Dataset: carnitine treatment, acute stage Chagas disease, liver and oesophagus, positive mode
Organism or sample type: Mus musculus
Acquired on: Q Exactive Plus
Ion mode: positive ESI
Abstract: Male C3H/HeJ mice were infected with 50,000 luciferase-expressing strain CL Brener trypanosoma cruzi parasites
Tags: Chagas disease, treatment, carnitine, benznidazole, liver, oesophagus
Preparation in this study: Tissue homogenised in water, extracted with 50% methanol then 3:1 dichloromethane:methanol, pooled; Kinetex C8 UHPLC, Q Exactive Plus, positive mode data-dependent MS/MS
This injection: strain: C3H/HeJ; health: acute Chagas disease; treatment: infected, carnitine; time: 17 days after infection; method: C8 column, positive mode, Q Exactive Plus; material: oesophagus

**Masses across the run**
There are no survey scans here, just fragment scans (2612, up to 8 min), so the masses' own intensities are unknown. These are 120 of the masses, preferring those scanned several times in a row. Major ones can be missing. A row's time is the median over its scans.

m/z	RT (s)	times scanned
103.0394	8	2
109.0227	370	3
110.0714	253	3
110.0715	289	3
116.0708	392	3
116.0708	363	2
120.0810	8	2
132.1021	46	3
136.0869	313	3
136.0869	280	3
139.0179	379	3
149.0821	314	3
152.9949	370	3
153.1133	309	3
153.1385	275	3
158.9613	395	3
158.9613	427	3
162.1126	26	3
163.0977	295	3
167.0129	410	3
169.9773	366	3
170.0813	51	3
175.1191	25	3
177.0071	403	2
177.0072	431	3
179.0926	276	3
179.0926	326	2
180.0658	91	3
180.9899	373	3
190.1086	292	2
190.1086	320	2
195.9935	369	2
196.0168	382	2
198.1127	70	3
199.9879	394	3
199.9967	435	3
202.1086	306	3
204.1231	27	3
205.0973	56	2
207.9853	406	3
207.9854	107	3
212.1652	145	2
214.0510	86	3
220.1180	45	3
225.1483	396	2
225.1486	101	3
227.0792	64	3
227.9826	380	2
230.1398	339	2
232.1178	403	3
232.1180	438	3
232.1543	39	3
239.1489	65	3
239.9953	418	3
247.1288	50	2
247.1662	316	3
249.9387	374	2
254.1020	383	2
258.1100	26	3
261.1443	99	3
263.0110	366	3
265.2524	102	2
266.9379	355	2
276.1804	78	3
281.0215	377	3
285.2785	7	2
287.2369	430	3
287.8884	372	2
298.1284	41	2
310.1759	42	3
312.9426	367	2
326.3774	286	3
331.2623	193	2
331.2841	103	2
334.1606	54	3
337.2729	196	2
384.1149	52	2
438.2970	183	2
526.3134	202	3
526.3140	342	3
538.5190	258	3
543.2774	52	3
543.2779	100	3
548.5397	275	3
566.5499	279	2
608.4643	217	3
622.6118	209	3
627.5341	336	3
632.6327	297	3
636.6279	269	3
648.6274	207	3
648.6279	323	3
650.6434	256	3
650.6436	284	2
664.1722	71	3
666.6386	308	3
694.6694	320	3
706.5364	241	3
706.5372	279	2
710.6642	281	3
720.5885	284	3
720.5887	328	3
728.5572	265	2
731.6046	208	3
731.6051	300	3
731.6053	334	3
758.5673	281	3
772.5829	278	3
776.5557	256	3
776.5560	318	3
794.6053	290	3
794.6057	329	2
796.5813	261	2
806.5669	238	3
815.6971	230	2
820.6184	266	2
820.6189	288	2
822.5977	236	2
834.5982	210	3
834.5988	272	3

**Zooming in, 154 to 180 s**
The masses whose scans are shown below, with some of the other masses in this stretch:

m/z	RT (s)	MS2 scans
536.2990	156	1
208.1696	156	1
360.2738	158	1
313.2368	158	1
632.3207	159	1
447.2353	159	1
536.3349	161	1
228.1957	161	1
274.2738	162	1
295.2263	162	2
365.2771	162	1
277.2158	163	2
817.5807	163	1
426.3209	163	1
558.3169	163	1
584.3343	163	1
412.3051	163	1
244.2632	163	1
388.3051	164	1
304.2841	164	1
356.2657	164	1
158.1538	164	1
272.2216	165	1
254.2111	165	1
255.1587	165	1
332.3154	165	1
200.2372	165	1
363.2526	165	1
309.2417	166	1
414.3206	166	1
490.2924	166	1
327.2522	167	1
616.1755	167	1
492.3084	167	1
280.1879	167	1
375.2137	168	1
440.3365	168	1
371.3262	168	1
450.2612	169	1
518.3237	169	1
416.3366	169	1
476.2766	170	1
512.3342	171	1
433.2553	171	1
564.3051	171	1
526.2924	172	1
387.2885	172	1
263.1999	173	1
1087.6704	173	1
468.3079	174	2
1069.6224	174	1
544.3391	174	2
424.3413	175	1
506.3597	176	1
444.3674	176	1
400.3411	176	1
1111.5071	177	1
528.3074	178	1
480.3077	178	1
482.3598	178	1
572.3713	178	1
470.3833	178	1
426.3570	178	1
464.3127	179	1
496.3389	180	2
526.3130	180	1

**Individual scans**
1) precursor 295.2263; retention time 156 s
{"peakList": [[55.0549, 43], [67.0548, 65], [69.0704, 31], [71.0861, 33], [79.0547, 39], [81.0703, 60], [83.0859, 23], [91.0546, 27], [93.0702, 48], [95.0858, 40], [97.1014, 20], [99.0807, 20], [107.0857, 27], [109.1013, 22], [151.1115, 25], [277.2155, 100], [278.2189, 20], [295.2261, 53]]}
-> The ion is C18H31O3+.
Peak formulas, by exact mass:
55.0549 C4H7+
67.0548 C5H7+
69.0704 C5H9+
71.0861 C5H11+
79.0547 C6H7+
81.0703 C6H9+
83.0859 C6H11+
91.0546 C7H7+
93.0702 C7H9+
95.0858 C7H11+
97.1014 C7H13+
99.0807 C6H11O+
107.0857 C8H11+
109.1013 C8H13+
151.1115 C10H15O+
277.2155 C18H29O2+
295.2261 C18H31O3+ precursor

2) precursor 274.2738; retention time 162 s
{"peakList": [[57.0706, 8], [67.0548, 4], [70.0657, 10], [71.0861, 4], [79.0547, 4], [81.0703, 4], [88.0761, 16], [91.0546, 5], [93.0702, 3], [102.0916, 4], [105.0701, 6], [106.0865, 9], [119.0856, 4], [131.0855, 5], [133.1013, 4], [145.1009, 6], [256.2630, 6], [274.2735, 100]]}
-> The ion is C16H36NO2+.
Peak formulas, by exact mass:
57.0706 C4H9+
67.0548 C5H7+
71.0861 C5H11+
79.0547 C6H7+
81.0703 C6H9+
93.0702 C7H9+
256.2630 C16H34NO+
274.2735 C16H36NO2+ precursor

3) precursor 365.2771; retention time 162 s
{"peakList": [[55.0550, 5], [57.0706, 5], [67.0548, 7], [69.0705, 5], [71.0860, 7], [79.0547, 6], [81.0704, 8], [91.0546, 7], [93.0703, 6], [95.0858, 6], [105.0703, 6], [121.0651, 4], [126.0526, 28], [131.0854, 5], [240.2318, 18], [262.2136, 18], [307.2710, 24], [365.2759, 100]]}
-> [M+Na]+ of C19H38N2O3; probably Lauramidopropyl betaine, CCCCCCCCCCCC(=O)NCCC[N+](C)(C)CC(=O)[O-] or a near isomer.
Peak formulas, by exact mass:
55.0550 C4H7+
57.0706 C4H9+
67.0548 C5H7+
69.0705 C5H9+
71.0860 C5H11+
79.0547 C6H7+
81.0704 C6H9+
91.0546 C7H7+
93.0703 C7H9+
95.0858 C7H11+
105.0703 C8H9+
121.0651 C8H9O+
126.0526 C4H9NNaO2+
131.0854 C10H11+
240.2318 C15H30NO+
262.2136 C15H29NNaO+
307.2710 C17H36N2NaO+
365.2759 C19H38N2NaO3+ precursor

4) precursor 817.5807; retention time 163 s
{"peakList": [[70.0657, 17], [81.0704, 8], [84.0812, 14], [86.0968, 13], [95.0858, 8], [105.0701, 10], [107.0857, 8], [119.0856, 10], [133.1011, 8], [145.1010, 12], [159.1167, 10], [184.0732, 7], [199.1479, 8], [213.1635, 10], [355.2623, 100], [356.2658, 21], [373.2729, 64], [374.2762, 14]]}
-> C24H40O5, seen as [2M+H]+. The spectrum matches cholic acid, CC(CCC(=O)O)C1CCC2C3C(O)CC4CC(O)CCC4(C)C3CC(O)C12C (MSI level 2). Stereochemistry is not determined.
Peak formulas, by exact mass:
81.0704 C6H9+
95.0858 C7H11+
105.0701 C8H9+
107.0857 C8H11+
119.0856 C9H11+
133.1011 C10H13+
145.1010 C11H13+
159.1167 C12H15+
199.1479 C15H19+
213.1635 C16H21+
355.2623 C24H35O2+
373.2729 C24H37O3+

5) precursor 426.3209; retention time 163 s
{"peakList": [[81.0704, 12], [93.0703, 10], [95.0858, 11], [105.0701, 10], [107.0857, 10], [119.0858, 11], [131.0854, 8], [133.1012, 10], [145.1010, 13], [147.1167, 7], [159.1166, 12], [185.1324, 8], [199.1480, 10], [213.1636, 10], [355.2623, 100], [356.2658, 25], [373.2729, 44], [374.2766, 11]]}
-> Elutes with scan 4, and together they fit one molecule, C24H40O5, as [2M+H]+ there and [M+NH4]+ here. Putatively cholic acid (C24H40O5, [M+NH4]+): CC(CCC(=O)O)C1CCC2C3C(O)CC4CC(O)CCC4(C)C3CC(O)C12C.
Peak formulas, by exact mass:
81.0704 C6H9+
93.0703 C7H9+
95.0858 C7H11+
105.0701 C8H9+
107.0857 C8H11+
119.0858 C9H11+
131.0854 C10H11+
133.1012 C10H13+
145.1010 C11H13+
147.1167 C11H15+
159.1166 C12H15+
185.1324 C14H17+
199.1480 C15H19+
213.1636 C16H21+
355.2623 C24H35O2+
373.2729 C24H37O3+

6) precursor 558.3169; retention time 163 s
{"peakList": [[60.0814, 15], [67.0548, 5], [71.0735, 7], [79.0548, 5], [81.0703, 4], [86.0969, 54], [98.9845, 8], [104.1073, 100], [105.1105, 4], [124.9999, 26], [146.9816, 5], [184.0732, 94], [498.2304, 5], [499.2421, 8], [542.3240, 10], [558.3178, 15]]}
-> Tentatively the lipid LPC 20:5;O (C28H48NO8P, [M+H]+).
Peak formulas, by exact mass:
60.0814 C3H10N+
67.0548 C5H7+
79.0548 C6H7+
81.0703 C6H9+
86.0969 C5H12N+
98.9845 H4O4P+
104.1073 C5H14NO+
124.9999 C2H6O4P+
184.0732 C5H15NO4P+
558.3178 C28H49NO8P+ precursor

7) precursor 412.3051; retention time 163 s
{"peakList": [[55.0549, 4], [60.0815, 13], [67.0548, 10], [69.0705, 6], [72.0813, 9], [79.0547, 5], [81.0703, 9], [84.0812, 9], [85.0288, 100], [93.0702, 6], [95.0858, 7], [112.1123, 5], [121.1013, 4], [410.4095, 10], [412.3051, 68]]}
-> Lipid: CAR 16:2;O (C23H41NO5, [M+H]+). The places of the oxygens and of any double bond are not determined.
Peak formulas, by exact mass:
55.0549 C4H7+
60.0815 C3H10N+
67.0548 C5H7+
69.0705 C5H9+
72.0813 C4H10N+
79.0547 C6H7+
81.0703 C6H9+
84.0812 C5H10N+
85.0288 C4H5O2+
93.0702 C7H9+
95.0858 C7H11+
112.1123 C7H14N+
121.1013 C9H13+
412.3051 C23H42NO5+ precursor

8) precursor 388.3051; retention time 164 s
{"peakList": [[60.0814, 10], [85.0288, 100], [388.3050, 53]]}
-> Level 3: CAR 14:0;O | C21H41NO5 | [M+H]+. Only the carbons, unsaturation and extra oxygens of the chain are known.
Peak formulas, by exact mass:
60.0814 C3H10N+
85.0288 C4H5O2+
388.3050 C21H42NO5+ precursor

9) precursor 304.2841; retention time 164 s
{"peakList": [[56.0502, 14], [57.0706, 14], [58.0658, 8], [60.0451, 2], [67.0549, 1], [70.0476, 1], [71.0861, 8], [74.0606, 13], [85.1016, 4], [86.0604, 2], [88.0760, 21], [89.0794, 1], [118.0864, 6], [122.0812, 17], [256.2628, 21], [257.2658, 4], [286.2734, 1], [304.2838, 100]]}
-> The ion is C17H38NO3+.
Peak formulas, by exact mass:
56.0502 C3H6N+
57.0706 C4H9+
58.0658 C3H8N+
60.0451 C2H6NO+
67.0549 C5H7+
71.0861 C5H11+
74.0606 C3H8NO+
85.1016 C6H13+
86.0604 C4H8NO+
88.0760 C4H10NO+
118.0864 C5H12NO2+
122.0812 C4H12NO3+
256.2628 C16H34NO+
286.2734 C17H36NO2+
304.2838 C17H38NO3+ precursor

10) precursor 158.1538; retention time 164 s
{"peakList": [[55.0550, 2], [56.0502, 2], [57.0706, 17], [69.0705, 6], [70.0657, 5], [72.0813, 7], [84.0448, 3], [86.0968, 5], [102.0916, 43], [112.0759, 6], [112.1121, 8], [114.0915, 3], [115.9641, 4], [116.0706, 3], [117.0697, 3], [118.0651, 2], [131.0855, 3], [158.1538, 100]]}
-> C9H20NO+; most likely C9H19NO as [M+H]+. No structure assigned.
Peak formulas, by exact mass:
55.0550 C4H7+
56.0502 C3H6N+
57.0706 C4H9+
69.0705 C5H9+
70.0657 C4H8N+
72.0813 C4H10N+
86.0968 C5H12N+
102.0916 C5H12NO+
112.1121 C7H14N+
114.0915 C6H12NO+
158.1538 C9H20NO+ precursor
Structure candidates for C9H19NO [M+H]+, most likely first:
0.12 N,N-dibutylformamide, CCCCN(C=O)CCCC
0.04 N-(2-methylpropyl)pentanamide, CCCCC(=O)NCC(C)C
0.84 other

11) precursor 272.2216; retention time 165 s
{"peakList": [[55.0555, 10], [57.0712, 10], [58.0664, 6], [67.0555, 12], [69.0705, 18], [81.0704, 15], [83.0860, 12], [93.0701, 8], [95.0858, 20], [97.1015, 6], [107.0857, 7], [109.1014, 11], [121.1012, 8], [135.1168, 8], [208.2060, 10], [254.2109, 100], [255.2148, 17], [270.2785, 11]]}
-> C15H30NO3+; most likely C15H29NO3 as [M+H]+. No structure assigned.
Peak formulas, by exact mass:
69.0705 C5H9+
81.0704 C6H9+
83.0860 C6H11+
93.0701 C7H9+
95.0858 C7H11+
97.1015 C7H13+
107.0857 C8H11+
109.1014 C8H13+
121.1012 C9H13+
135.1168 C10H15+
208.2060 C14H26N+
254.2109 C15H28NO2+
Structure candidates for C15H29NO3 [M+H]+, most likely first:
0.16 15-amino-15-oxopentadecanoic acid, NC(=O)CCCCCCCCCCCCCC(=O)O (in silico)
0.84 other

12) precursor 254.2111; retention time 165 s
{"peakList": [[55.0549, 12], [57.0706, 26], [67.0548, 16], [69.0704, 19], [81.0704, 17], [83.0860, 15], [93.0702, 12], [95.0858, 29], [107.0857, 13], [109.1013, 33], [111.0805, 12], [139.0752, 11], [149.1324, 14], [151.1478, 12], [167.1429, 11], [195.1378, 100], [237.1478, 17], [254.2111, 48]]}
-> Comes out with scan 11, and together they fit one molecule, C15H29NO3, as [M+H]+ there and [M+H-H2O]+ here. So this ion is probably C15H28NO2+.
Peak formulas, by exact mass:
55.0549 C4H7+
57.0706 C4H9+
67.0548 C5H7+
69.0704 C5H9+
81.0704 C6H9+
83.0860 C6H11+
93.0702 C7H9+
95.0858 C7H11+
107.0857 C8H11+
109.1013 C8H13+
111.0805 C7H11O+
139.0752 C8H11O2+
149.1324 C11H17+
151.1478 C11H19+
167.1429 C11H19O+
195.1378 C12H19O2+
254.2111 C15H28NO2+ precursor

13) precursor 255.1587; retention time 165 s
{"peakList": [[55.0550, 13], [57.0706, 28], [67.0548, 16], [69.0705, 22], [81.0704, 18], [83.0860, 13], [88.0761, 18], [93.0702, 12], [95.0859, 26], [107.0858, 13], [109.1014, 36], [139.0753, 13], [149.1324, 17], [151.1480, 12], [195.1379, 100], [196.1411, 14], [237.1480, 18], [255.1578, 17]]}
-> The ion is C14H23O4+.
Peak formulas, by exact mass:
55.0550 C4H7+
57.0706 C4H9+
67.0548 C5H7+
69.0705 C5H9+
81.0704 C6H9+
83.0860 C6H11+
93.0702 C7H9+
95.0859 C7H11+
107.0858 C8H11+
109.1014 C8H13+
139.0753 C8H11O2+
149.1324 C11H17+
151.1480 C11H19+
195.1379 C12H19O2+
237.1480 C14H21O3+
255.1578 C14H23O4+ precursor

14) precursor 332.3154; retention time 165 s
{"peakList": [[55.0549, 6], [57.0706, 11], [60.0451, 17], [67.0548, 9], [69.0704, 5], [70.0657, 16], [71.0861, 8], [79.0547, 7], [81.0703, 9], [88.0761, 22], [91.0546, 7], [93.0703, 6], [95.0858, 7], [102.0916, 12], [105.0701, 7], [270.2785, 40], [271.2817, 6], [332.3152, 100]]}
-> Ion formula probably C19H42NO3+.
Peak formulas, by exact mass:
55.0549 C4H7+
57.0706 C4H9+
67.0548 C5H7+
69.0704 C5H9+
71.0861 C5H11+
79.0547 C6H7+
81.0703 C6H9+
91.0546 C7H7+
93.0703 C7H9+
95.0858 C7H11+
105.0701 C8H9+
270.2785 C17H36NO+
332.3152 C19H42NO3+ precursor

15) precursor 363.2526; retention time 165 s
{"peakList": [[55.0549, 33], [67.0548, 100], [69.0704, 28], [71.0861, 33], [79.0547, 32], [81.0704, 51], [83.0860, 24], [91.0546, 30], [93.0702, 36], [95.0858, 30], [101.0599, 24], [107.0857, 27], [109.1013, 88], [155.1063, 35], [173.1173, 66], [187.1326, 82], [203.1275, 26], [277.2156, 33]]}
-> The ion is C22H35O4+.
Peak formulas, by exact mass:
55.0549 C4H7+
67.0548 C5H7+
69.0704 C5H9+
71.0861 C5H11+
79.0547 C6H7+
81.0704 C6H9+
83.0860 C6H11+
91.0546 C7H7+
93.0702 C7H9+
95.0858 C7H11+
101.0599 C5H9O2+
107.0857 C8H11+
109.1013 C8H13+
155.1063 C9H15O2+
173.1173 C9H17O3+
187.1326 C10H19O3+
203.1275 C10H19O4+
277.2156 C18H29O2+

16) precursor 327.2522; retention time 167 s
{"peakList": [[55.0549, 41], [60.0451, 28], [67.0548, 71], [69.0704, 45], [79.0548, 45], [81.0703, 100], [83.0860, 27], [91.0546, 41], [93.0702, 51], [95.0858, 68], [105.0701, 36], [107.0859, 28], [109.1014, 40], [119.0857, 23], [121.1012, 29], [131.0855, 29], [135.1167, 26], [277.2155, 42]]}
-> C19H35O4+; most likely C19H34O4 as [M+H]+. No structure assigned.
Peak formulas, by exact mass:
55.0549 C4H7+
67.0548 C5H7+
69.0704 C5H9+
79.0548 C6H7+
81.0703 C6H9+
83.0860 C6H11+
91.0546 C7H7+
93.0702 C7H9+
95.0858 C7H11+
105.0701 C8H9+
107.0859 C8H11+
109.1014 C8H13+
119.0857 C9H11+
121.1012 C9H13+
131.0855 C10H11+
135.1167 C10H15+
277.2155 C18H29O2+

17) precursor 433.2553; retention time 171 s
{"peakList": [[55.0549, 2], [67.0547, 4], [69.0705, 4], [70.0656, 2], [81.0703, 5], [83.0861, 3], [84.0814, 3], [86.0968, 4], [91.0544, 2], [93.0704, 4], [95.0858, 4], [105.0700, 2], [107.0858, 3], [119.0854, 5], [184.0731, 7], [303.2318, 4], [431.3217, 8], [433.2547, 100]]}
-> Fragments with one fitting formula: 119.0854 C9H11+, 107.0858 C8H11+, 105.0700 C8H9+, 95.0858 C7H11+, 93.0704 C7H9+, 91.0544 C7H7+, 86.0968 C5H12N+, 84.0814 C5H10N+, 83.0861 C6H11+, 81.0703 C6H9+, 70.0656 C4H8N+, 69.0705 C5H9+, 67.0547 C5H7+, 55.0549 C4H7+.

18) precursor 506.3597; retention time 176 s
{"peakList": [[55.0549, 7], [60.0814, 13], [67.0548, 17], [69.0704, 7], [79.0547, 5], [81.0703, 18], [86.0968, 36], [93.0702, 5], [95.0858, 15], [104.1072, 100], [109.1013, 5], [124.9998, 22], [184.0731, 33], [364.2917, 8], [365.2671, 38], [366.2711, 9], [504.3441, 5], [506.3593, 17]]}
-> Probably LPC O-18:2, C26H52NO6P, as [M+H]+.
Peak formulas, by exact mass:
55.0549 C4H7+
60.0814 C3H10N+
67.0548 C5H7+
69.0704 C5H9+
79.0547 C6H7+
81.0703 C6H9+
86.0968 C5H12N+
93.0702 C7H9+
95.0858 C7H11+
104.1072 C5H14NO+
109.1013 C8H13+
124.9998 C2H6O4P+
184.0731 C5H15NO4P+
506.3593 C26H53NO6P+ precursor

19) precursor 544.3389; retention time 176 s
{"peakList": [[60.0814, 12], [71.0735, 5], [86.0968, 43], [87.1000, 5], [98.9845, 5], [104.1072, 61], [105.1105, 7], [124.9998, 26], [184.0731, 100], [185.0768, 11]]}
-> The ion is C26H52NNaO7P+. Another ion of the same compound would help confirm this.
Peak formulas, by exact mass:
60.0814 C3H10N+
86.0968 C5H12N+
104.1072 C5H14NO+

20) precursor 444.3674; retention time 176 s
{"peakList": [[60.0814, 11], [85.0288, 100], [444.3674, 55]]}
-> acylcarnitine; CAR 18:0;O; C25H49NO5; [M+H]+.
Peak formulas, by exact mass:
60.0814 C3H10N+
85.0288 C4H5O2+
444.3674 C25H50NO5+ precursor

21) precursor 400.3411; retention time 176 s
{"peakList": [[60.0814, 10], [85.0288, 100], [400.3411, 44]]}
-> The ion is C23H46NO4+. Likely class: Fatty Acyls.
Peak formulas, by exact mass:
60.0814 C3H10N+
85.0288 C4H5O2+
400.3411 C23H46NO4+ precursor

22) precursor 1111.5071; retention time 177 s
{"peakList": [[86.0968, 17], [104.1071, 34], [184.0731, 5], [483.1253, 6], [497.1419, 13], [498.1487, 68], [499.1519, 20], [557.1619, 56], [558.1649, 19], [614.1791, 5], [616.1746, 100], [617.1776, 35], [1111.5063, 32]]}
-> Fragments with one fitting formula: 104.1071 C5H14NO+, 86.0968 C5H12N+.

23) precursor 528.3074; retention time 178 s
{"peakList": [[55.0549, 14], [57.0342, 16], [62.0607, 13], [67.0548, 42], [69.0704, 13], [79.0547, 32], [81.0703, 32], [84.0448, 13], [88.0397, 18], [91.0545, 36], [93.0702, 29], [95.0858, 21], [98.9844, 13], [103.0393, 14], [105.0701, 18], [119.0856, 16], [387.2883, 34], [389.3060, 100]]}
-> lysophosphatidylethanolamine; LPE 22:5; C27H46NO7P; [M+H]+.
Peak formulas, by exact mass:
55.0549 C4H7+
57.0342 C3H5O+
62.0607 C2H8NO+
67.0548 C5H7+
69.0704 C5H9+
79.0547 C6H7+
81.0703 C6H9+
84.0448 C4H6NO+
88.0397 C3H6NO2+
91.0545 C7H7+
93.0702 C7H9+
95.0858 C7H11+
98.9844 H4O4P+
103.0393 C4H7O3+
105.0701 C8H9+
119.0856 C9H11+
387.2883 C25H39O3+
389.3060 C25H41O3+

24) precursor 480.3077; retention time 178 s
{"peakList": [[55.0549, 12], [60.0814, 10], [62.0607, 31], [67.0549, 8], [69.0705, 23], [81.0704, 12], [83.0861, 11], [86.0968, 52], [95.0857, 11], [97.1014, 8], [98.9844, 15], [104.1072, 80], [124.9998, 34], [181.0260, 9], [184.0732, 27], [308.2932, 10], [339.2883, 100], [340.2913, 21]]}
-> The ion is C23H47NO7P+.
Peak formulas, by exact mass:
55.0549 C4H7+
60.0814 C3H10N+
62.0607 C2H8NO+
67.0549 C5H7+
69.0705 C5H9+
81.0704 C6H9+
83.0861 C6H11+
86.0968 C5H12N+
95.0857 C7H11+
97.1014 C7H13+
98.9844 H4O4P+
104.1072 C5H14NO+
124.9998 C2H6O4P+
181.0260 C5H10O5P+
184.0732 C5H15NO4P+
339.2883 C21H39O3+

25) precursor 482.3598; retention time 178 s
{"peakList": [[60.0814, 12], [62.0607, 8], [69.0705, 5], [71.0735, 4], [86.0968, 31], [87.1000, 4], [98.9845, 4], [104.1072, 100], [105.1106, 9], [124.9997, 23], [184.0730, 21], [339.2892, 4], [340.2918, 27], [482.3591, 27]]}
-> C24H52NO6P, [M+H]+: LPC O-16:0 or an isomer (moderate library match). The spectrum gives chain length, not branching or attachment site.
Peak formulas, by exact mass:
60.0814 C3H10N+
86.0968 C5H12N+
104.1072 C5H14NO+
124.9997 C2H6O4P+
184.0730 C5H15NO4P+
482.3591 C24H53NO6P+ precursor

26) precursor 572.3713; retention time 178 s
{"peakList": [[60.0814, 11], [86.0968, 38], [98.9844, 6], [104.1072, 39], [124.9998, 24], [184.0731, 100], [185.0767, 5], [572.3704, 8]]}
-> LPC 22:4, C30H54NO7P, [M+H]+; lysophosphatidylcholine by its class-specific fragments. Double-bond position and branching are not determined.
Peak formulas, by exact mass:
60.0814 C3H10N+
86.0968 C5H12N+
98.9844 H4O4P+
104.1072 C5H14NO+
124.9998 C2H6O4P+
184.0731 C5H15NO4P+
572.3704 C30H55NO7P+ precursor

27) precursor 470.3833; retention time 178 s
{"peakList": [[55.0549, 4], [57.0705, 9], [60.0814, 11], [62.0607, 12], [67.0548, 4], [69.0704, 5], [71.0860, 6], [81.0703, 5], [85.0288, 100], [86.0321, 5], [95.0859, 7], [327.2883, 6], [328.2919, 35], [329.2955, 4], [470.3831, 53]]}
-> CAR 20:1;O, C27H51NO5, [M+H]+; acylcarnitine by its class-specific fragments.
Peak formulas, by exact mass:
55.0549 C4H7+
57.0705 C4H9+
60.0814 C3H10N+
62.0607 C2H8NO+
67.0548 C5H7+
69.0704 C5H9+
71.0860 C5H11+
81.0703 C6H9+
85.0288 C4H5O2+
95.0859 C7H11+
327.2883 C20H39O3+
470.3831 C27H52NO5+ precursor

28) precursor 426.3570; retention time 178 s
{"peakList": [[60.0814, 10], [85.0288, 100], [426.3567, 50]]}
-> The ion is C25H48NO4+.
Peak formulas, by exact mass:
60.0814 C3H10N+
85.0288 C4H5O2+
426.3567 C25H48NO4+ precursor

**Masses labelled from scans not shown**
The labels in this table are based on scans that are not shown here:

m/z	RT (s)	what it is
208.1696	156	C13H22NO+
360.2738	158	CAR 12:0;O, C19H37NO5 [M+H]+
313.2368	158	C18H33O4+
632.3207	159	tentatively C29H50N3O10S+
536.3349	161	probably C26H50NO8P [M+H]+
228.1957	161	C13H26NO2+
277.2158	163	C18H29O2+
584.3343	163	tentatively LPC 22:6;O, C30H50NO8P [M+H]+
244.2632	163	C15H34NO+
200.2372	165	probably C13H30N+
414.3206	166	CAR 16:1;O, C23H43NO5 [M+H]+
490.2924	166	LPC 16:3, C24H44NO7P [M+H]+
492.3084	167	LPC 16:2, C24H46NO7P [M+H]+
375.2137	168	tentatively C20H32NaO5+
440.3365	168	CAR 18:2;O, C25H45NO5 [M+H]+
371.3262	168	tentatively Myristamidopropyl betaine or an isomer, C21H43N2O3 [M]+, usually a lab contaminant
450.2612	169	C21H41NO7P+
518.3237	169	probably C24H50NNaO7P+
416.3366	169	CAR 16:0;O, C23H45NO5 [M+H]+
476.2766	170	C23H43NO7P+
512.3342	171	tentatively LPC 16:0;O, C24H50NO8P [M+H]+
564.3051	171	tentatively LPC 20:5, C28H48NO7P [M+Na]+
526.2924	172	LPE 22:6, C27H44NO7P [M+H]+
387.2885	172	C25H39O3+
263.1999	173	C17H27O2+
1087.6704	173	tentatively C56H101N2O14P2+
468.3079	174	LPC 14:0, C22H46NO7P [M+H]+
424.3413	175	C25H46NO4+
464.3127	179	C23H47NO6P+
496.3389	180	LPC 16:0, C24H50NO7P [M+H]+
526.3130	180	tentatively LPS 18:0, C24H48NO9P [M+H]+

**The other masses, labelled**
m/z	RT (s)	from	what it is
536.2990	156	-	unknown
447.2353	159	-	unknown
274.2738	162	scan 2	C16H36NO2+
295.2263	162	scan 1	C18H31O3+
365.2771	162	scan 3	likely Lauramidopropyl betaine or an isomer, C19H38N2O3 [M+Na]+, usually a lab contaminant
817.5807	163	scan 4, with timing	probably [2M+H]+ of the molecule that gives 426.3209 (putatively cholic acid)
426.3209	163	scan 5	putatively cholic acid, C24H40O5 [M+NH4]+
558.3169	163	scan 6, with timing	tentatively LPC 20:5;O, C28H48NO8P [M+H]+, though it may just be [M+Na]+ of the molecule that gives 536.3349 (C26H50NO8P)
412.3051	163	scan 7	CAR 16:2;O, C23H41NO5 [M+H]+
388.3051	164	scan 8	CAR 14:0;O, C21H41NO5 [M+H]+
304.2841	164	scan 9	C17H38NO3+
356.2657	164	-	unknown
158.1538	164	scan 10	probably C9H19NO [M+H]+
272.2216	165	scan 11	probably C15H29NO3 [M+H]+
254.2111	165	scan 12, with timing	probably [M+H-H2O]+ of the molecule that gives 272.2216 (C15H29NO3)
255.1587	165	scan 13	C14H23O4+
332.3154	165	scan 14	tentatively C19H42NO3+
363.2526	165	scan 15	C22H35O4+
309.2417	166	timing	probably [M+H-H2O]+ of the molecule that gives 327.2522 (C19H34O4)
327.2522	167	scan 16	probably C19H34O4 [M+H]+
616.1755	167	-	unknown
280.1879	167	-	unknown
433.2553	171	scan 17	unknown
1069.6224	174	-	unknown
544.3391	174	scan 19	probably C26H52NNaO7P+
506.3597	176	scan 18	likely LPC O-18:2, C26H52NO6P [M+H]+
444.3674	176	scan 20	CAR 18:0;O, C25H49NO5 [M+H]+
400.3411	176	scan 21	C23H46NO4+
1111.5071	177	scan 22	unknown
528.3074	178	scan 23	LPE 22:5, C27H46NO7P [M+H]+
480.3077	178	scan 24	C23H47NO7P+
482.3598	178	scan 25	tentatively LPC O-16:0 or an isomer, C24H52NO6P [M+H]+
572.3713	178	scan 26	LPC 22:4, C30H54NO7P [M+H]+
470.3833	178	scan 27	CAR 20:1;O, C27H51NO5 [M+H]+
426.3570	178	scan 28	C25H48NO4+

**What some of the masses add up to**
- At 163 s, 2 masses probably come from one molecule, putatively cholic acid (C24H40O5): 426.3209 [M+NH4]+ and 817.5807 [2M+H]+.
- At 165 s, 2 masses probably come from one molecule, C15H29NO3: 272.2216 [M+H]+ and 254.2111 [M+H-H2O]+.
- At 167 s, 2 masses probably come from one molecule, C19H34O4: 327.2522 [M+H]+ and 309.2417 [M+H-H2O]+.